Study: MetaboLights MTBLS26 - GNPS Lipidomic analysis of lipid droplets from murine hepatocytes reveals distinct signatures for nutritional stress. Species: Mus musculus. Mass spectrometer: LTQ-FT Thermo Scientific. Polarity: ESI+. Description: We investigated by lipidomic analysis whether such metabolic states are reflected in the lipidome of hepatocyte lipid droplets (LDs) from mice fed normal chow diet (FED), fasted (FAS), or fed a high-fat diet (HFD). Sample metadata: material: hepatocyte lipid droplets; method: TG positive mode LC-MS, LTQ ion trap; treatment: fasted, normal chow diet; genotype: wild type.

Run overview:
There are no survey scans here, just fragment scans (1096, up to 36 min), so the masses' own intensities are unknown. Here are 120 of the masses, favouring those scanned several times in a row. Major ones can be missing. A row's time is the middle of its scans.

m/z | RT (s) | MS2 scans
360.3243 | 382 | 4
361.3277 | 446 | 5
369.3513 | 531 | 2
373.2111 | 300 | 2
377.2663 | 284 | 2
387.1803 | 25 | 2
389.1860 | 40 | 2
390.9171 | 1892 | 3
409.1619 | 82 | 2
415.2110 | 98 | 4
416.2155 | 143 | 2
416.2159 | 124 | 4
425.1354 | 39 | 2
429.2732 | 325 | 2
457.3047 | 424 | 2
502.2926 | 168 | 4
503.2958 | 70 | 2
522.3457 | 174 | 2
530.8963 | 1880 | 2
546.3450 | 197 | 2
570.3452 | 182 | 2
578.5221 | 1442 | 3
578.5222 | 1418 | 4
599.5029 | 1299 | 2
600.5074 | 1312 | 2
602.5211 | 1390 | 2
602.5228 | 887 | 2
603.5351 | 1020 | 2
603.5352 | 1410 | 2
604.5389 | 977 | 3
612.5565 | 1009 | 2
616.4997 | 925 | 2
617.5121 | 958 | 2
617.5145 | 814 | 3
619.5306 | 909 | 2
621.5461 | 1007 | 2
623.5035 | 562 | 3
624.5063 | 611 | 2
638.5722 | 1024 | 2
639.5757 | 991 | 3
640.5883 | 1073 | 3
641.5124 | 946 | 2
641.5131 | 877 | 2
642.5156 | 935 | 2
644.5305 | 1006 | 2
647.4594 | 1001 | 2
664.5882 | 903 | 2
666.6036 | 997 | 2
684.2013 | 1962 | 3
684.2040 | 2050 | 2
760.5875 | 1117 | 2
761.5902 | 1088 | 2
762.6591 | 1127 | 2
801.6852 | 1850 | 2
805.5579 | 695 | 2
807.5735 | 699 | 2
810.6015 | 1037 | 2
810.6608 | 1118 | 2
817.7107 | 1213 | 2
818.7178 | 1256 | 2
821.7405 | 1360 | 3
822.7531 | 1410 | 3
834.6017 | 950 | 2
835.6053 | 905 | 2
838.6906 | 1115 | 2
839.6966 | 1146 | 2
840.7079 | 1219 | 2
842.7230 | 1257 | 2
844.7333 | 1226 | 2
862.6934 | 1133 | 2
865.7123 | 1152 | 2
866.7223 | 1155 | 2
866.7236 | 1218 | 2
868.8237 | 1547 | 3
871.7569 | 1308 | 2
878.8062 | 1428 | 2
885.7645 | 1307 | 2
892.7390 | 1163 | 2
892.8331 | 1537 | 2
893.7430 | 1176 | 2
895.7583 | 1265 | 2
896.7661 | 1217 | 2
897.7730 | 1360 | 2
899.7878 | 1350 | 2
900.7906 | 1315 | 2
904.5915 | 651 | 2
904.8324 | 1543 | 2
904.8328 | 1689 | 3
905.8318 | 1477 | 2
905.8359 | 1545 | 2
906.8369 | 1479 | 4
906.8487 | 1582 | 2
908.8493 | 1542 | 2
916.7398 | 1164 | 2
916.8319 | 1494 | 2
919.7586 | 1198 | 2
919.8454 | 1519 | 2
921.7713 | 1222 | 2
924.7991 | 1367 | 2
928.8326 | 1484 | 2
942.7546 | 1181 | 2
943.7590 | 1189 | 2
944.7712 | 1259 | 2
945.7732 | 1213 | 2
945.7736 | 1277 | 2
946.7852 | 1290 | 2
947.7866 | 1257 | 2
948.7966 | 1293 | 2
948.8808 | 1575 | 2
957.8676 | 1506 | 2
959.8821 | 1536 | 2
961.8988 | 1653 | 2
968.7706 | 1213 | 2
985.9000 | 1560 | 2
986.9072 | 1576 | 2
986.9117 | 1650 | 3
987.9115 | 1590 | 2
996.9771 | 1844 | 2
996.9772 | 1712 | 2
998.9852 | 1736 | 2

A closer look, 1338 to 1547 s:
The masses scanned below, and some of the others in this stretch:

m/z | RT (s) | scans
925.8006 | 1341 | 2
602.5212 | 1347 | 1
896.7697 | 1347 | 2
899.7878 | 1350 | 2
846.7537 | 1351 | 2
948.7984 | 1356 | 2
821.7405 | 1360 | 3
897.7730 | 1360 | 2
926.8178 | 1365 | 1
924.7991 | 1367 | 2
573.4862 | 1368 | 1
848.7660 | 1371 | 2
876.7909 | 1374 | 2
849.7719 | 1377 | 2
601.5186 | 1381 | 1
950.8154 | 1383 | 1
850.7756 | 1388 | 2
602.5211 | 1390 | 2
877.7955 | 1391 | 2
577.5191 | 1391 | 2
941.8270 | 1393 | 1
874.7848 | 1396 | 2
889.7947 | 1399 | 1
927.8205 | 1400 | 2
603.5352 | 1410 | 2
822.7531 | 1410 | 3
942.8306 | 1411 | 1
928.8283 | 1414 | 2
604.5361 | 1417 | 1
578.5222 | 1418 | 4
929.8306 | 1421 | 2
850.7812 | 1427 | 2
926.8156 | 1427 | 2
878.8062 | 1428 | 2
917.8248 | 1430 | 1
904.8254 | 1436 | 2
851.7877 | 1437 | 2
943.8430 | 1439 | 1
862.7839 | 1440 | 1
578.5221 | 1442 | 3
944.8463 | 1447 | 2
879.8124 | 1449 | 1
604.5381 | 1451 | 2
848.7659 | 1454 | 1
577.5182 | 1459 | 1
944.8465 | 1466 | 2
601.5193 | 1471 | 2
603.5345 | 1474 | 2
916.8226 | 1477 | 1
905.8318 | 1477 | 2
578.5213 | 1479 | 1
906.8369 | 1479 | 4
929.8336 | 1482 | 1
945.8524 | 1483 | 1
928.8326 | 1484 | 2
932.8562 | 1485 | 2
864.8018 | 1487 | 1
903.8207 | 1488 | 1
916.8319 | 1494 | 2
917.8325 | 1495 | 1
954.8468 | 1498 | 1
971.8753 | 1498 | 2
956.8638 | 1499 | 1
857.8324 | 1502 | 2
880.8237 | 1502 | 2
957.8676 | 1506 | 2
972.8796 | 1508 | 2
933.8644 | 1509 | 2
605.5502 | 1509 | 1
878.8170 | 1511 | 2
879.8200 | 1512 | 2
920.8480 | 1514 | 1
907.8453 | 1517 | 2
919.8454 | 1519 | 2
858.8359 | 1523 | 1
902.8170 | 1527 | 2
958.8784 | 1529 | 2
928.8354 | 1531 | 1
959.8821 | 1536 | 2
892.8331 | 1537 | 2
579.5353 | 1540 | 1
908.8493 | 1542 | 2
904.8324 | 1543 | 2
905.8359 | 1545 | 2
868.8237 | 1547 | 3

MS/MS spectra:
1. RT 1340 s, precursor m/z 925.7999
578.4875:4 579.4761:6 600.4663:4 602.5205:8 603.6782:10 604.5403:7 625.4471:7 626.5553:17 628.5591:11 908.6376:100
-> Ion formula probably C63H105O4+. Some main peaks are unassigned, so the spectrum may be mixed.

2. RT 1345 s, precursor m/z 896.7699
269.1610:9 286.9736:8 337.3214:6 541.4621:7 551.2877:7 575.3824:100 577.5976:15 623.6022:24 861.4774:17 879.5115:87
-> Ion formula probably C57H102NO6+. Some main peaks are unassigned, so the spectrum may be mixed.

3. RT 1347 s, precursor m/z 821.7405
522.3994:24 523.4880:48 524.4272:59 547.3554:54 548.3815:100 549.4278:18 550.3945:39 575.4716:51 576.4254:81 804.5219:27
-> Ion formula probably C51H98NO6+. The selected precursor is its M+1 isotope peak.

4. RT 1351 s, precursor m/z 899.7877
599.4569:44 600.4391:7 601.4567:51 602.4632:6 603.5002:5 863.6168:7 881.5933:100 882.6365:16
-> Ion formula probably C57H104NO6+. The selected precursor is its M+1 isotope peak.

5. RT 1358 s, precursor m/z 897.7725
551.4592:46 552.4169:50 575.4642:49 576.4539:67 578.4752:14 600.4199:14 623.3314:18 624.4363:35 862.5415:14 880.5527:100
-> Ion formula probably C57H102NO6+. The selected precursor is its M+1 isotope peak.

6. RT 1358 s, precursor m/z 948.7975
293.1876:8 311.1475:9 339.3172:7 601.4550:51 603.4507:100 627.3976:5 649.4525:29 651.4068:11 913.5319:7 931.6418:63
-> Ion formula probably C61H106NO6+. This scan alone may not settle the call. Some main peaks are unassigned, so the spectrum may be mixed.

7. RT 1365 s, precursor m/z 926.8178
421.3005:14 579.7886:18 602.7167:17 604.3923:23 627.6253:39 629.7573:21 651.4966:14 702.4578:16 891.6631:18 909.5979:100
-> Ion formula probably C59H108NO6+. Some main peaks are unassigned, so the spectrum may be mixed.

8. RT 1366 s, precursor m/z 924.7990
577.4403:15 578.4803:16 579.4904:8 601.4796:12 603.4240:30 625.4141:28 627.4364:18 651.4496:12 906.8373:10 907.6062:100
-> Ion formula probably C59H106NO6+. Some main peaks are unassigned, so the spectrum may be mixed.

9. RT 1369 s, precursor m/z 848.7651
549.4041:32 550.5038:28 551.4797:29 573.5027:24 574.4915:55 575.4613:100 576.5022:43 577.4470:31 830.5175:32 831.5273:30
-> Ion formula probably C53H102NO6+. Some main peaks are unassigned, so the spectrum may be mixed.

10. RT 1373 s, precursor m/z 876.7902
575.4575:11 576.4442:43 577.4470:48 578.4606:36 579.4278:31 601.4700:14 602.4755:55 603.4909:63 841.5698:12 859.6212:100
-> Ion formula probably C55H104NO6+. The selected precursor is its M+2 isotope peak.

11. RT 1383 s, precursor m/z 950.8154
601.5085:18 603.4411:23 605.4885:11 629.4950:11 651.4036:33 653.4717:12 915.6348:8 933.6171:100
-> Ion formula probably C61H108NO6+. Some main peaks are unassigned, so the spectrum may be mixed.

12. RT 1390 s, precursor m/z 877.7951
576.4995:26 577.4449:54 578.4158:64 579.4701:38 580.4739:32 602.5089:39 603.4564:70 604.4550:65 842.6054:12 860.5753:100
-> Ion formula probably C54H105N2O6+. Another ion of the same compound would help confirm this. Some main peaks are unassigned, so the spectrum may be mixed.

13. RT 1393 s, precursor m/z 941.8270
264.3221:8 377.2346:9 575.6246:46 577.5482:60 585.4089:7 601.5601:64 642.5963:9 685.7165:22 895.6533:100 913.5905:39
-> Ion formula probably C59H109N2O6+. Another ion of the same compound would help confirm this.
Annotated peaks:
- 575.6246 C39H79N2+
- 577.5482 C40H69N2+
- 601.5601 C40H73O3+
- 685.7165 C48H93O+

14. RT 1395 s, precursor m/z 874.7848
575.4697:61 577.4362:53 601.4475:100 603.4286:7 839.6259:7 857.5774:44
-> Ion formula probably C55H104NO6+. Some main peaks are unassigned, so the spectrum may be mixed.

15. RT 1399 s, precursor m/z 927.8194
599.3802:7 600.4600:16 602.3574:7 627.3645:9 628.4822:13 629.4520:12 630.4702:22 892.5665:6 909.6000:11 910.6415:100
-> Ion formula probably C59H108NO6+. The selected precursor is its M+1 isotope peak.

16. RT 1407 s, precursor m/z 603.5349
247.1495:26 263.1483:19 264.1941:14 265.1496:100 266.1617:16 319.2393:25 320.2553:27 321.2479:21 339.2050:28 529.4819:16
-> Ion formula probably C39H71O4+. This scan alone may not settle the call. Some main peaks are unassigned, so the spectrum may be mixed.

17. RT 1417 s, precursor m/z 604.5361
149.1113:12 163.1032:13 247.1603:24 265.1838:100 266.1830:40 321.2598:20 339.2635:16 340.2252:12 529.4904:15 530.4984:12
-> Ion formula probably C39H71O4+. The selected precursor is its M+1 isotope peak.

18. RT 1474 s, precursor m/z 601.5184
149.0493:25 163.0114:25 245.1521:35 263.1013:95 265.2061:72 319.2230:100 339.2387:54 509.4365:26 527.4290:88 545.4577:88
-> Ion formula probably C39H69O4+. Some main peaks are unassigned, so the spectrum may be mixed.

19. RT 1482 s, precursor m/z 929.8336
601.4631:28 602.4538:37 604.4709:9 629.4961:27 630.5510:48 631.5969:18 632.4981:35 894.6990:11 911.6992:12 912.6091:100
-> Ion formula probably C59H110NO6+. The selected precursor is its M+1 isotope peak.

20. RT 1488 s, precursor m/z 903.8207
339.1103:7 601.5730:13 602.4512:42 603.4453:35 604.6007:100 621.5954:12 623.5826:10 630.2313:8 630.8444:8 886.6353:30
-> Ion formula probably C57H108NO6+. The selected precursor is its M+1 isotope peak.

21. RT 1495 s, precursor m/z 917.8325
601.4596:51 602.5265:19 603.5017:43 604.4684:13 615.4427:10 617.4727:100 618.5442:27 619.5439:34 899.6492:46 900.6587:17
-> Ion formula probably C58H110NO6+. The selected precursor is its M+1 isotope peak.

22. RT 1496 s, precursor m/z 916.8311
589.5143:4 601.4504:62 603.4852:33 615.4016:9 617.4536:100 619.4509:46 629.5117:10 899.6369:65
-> Ion formula probably C58H110NO6+. Some main peaks are unassigned, so the spectrum may be mixed.

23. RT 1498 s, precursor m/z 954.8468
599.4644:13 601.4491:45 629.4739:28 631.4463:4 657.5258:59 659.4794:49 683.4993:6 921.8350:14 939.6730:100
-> Ion formula probably C61H112NO6+. Some main peaks are unassigned, so the spectrum may be mixed.

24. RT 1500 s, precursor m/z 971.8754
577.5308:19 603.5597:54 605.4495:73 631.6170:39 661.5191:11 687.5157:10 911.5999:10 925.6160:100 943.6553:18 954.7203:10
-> Ion formula probably C61H115N2O6+. Another ion of the same compound would help confirm this.
Annotated peaks:
- 577.5308 C36H69N2O3+
- 603.5597 C36H75O6+
- 605.4495 C35H61N2O6+
- 631.6170 C41H79N2O2+
- 661.5191 C39H69N2O6+

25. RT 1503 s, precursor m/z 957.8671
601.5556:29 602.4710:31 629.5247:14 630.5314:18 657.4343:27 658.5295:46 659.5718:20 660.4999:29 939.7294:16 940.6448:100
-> Ion formula probably C61H114NO6+. The selected precursor is its M+1 isotope peak.

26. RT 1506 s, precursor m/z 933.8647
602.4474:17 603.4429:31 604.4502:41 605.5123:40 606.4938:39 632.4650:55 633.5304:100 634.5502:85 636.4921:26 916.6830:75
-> Ion formula probably C58H113N2O6+. Another ion of the same compound would help confirm this.
Annotated peaks:
- 605.5123 C38H69O5+

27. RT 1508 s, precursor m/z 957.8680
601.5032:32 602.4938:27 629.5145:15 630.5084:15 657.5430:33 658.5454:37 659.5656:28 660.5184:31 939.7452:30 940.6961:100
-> Ion formula probably C61H114NO6+. The selected precursor is its M+1 isotope peak.

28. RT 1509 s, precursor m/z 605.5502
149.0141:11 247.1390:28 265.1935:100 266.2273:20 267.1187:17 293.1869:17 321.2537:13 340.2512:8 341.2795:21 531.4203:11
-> Ion formula probably C39H73O4+.

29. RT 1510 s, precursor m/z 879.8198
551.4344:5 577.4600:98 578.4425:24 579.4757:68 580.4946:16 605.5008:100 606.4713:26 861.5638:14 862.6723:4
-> Ion formula probably C55H108NO6+. The selected precursor is its M+1 isotope peak.

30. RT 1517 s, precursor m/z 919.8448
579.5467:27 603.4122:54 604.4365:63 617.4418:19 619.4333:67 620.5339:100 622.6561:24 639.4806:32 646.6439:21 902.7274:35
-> Ion formula probably C57H111N2O6+. Another ion of the same compound would help confirm this. Some main peaks are unassigned, so the spectrum may be mixed.

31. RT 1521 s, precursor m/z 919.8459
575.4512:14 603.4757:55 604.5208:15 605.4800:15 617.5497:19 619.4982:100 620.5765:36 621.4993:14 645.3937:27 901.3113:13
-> Ion formula probably C57H111N2O6+. Another ion of the same compound would help confirm this. Some main peaks are unassigned, so the spectrum may be mixed.

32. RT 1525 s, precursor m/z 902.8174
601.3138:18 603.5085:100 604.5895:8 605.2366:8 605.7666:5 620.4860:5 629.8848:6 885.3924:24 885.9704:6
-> Composition C57H108NO6+; not identified further. This scan alone may not settle the call. Some main peaks are unassigned, so the spectrum may be mixed.

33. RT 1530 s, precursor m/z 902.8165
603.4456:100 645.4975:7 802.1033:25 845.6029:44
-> Ion formula probably C57H108NO6+. Some main peaks are unassigned, so the spectrum may be mixed.

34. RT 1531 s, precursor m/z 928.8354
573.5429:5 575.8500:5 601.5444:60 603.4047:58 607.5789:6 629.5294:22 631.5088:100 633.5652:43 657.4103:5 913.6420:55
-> Ion formula probably C59H110NO6+. Some main peaks are unassigned, so the spectrum may be mixed.

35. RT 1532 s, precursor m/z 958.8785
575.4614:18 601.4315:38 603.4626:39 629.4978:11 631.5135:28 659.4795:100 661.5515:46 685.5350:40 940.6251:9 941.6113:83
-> Ion formula probably C61H116NO6+. Some main peaks are unassigned, so the spectrum may be mixed.

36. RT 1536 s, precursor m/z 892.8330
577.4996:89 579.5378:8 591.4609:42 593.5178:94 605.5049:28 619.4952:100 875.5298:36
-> Ion formula probably C56H110NO6+. Some main peaks are unassigned, so the spectrum may be mixed.

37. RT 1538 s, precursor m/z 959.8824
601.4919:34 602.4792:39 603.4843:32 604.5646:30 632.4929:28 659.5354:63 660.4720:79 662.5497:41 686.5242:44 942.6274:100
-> Ion formula probably C61H116NO6+. The selected precursor is its M+1 isotope peak.

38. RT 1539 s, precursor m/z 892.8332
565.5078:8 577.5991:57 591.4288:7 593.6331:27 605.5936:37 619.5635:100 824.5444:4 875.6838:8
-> Ion formula probably C56H110NO6+.

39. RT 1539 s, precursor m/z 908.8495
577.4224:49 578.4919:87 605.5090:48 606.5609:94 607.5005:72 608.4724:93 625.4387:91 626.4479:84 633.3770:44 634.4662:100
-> Ion formula probably C57H112NO6+. The selected precursor is its M+2 isotope peak.

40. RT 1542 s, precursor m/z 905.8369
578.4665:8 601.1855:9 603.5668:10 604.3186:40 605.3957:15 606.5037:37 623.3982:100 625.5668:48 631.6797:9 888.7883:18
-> Ion formula probably C57H110NO6+. The selected precursor is its M+1 isotope peak.

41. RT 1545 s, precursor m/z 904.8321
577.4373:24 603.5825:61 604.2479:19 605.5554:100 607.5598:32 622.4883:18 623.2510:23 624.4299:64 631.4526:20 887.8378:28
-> Ion formula probably C57H110NO6+. Some main peaks are unassigned, so the spectrum may be mixed.

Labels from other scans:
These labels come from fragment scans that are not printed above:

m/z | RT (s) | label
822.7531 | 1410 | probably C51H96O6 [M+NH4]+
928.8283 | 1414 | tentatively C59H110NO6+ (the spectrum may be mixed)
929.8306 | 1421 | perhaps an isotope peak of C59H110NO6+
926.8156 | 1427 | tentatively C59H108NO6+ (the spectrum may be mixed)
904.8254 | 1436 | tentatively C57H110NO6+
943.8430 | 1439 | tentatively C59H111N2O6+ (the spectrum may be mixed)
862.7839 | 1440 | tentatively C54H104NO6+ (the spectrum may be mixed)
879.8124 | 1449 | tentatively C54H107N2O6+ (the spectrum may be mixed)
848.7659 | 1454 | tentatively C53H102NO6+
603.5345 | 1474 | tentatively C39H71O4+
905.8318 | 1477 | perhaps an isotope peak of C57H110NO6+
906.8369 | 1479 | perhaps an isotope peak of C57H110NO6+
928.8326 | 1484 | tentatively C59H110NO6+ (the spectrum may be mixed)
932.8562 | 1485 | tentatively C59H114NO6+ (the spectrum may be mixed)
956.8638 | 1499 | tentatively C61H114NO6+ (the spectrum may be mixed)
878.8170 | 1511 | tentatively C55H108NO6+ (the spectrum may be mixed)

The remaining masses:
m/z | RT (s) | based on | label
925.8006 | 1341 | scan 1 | tentatively C63H105O4+ (the spectrum may be mixed)
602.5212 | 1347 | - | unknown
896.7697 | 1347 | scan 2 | tentatively C57H102NO6+ (the spectrum may be mixed)
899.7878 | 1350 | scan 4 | perhaps an isotope peak of C57H104NO6+
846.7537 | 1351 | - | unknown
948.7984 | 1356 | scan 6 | tentatively C61H106NO6+ (the spectrum may be mixed)
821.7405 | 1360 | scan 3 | perhaps an isotope peak of C51H98NO6+
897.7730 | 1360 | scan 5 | perhaps an isotope peak of C57H102NO6+
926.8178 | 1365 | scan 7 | tentatively C59H108NO6+ (the spectrum may be mixed)
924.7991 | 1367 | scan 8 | tentatively C59H106NO6+ (the spectrum may be mixed)
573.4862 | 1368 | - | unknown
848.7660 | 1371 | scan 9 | tentatively C53H102NO6+ (the spectrum may be mixed)
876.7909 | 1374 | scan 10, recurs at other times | perhaps an isotope peak of C55H104NO6+ (perhaps background, or a peak's tail)
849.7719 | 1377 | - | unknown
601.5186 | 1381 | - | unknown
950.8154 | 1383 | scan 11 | tentatively C61H108NO6+ (the spectrum may be mixed)
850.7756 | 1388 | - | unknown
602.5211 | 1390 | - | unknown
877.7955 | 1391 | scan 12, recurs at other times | tentatively C54H105N2O6+ (the spectrum may be mixed) (perhaps background, or a peak's tail)
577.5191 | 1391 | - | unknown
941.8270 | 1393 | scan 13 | tentatively C59H109N2O6+
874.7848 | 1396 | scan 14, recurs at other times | tentatively C55H104NO6+ (the spectrum may be mixed) (perhaps background, or a peak's tail)
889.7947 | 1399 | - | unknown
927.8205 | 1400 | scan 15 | perhaps an isotope peak of C59H108NO6+
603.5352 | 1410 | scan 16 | tentatively C39H71O4+ (the spectrum may be mixed)
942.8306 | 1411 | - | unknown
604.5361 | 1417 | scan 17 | perhaps an isotope peak of C39H71O4+
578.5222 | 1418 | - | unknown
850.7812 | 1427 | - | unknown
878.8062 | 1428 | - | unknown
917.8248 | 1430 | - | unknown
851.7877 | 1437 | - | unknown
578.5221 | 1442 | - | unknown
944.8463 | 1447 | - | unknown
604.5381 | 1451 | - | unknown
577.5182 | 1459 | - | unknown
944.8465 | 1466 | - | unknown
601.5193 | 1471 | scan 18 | tentatively C39H69O4+ (the spectrum may be mixed)
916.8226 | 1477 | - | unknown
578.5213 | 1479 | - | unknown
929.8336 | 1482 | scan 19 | perhaps an isotope peak of C59H110NO6+
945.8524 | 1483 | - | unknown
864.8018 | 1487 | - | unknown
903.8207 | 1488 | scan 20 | perhaps an isotope peak of C57H108NO6+
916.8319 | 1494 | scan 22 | tentatively C58H110NO6+ (the spectrum may be mixed)
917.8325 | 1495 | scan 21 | perhaps an isotope peak of C58H110NO6+
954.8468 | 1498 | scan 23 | tentatively C61H112NO6+ (the spectrum may be mixed)
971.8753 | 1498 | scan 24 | tentatively C61H115N2O6+
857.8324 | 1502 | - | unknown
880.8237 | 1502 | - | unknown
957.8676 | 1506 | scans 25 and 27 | perhaps an isotope peak of C61H114NO6+
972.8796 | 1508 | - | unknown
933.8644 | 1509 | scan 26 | tentatively C58H113N2O6+
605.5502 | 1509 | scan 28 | tentatively C39H73O4+
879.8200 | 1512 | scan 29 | perhaps an isotope peak of C55H108NO6+
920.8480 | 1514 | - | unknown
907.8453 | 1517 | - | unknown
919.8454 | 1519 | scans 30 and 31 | tentatively C57H111N2O6+ (the spectrum may be mixed)
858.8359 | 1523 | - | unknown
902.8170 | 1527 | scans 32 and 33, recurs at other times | probably C57H108NO6+ (the spectrum may be mixed) (perhaps background, or a peak's tail)
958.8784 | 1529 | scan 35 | tentatively C61H116NO6+ (the spectrum may be mixed)
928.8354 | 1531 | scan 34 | tentatively C59H110NO6+ (the spectrum may be mixed)
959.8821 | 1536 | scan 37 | perhaps an isotope peak of C61H116NO6+
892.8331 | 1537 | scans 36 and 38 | tentatively C56H110NO6+ (the spectrum may be mixed)
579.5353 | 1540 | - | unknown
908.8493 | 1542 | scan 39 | perhaps an isotope peak of C57H112NO6+
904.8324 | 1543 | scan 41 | tentatively C57H110NO6+ (the spectrum may be mixed)
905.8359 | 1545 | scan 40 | perhaps an isotope peak of C57H110NO6+
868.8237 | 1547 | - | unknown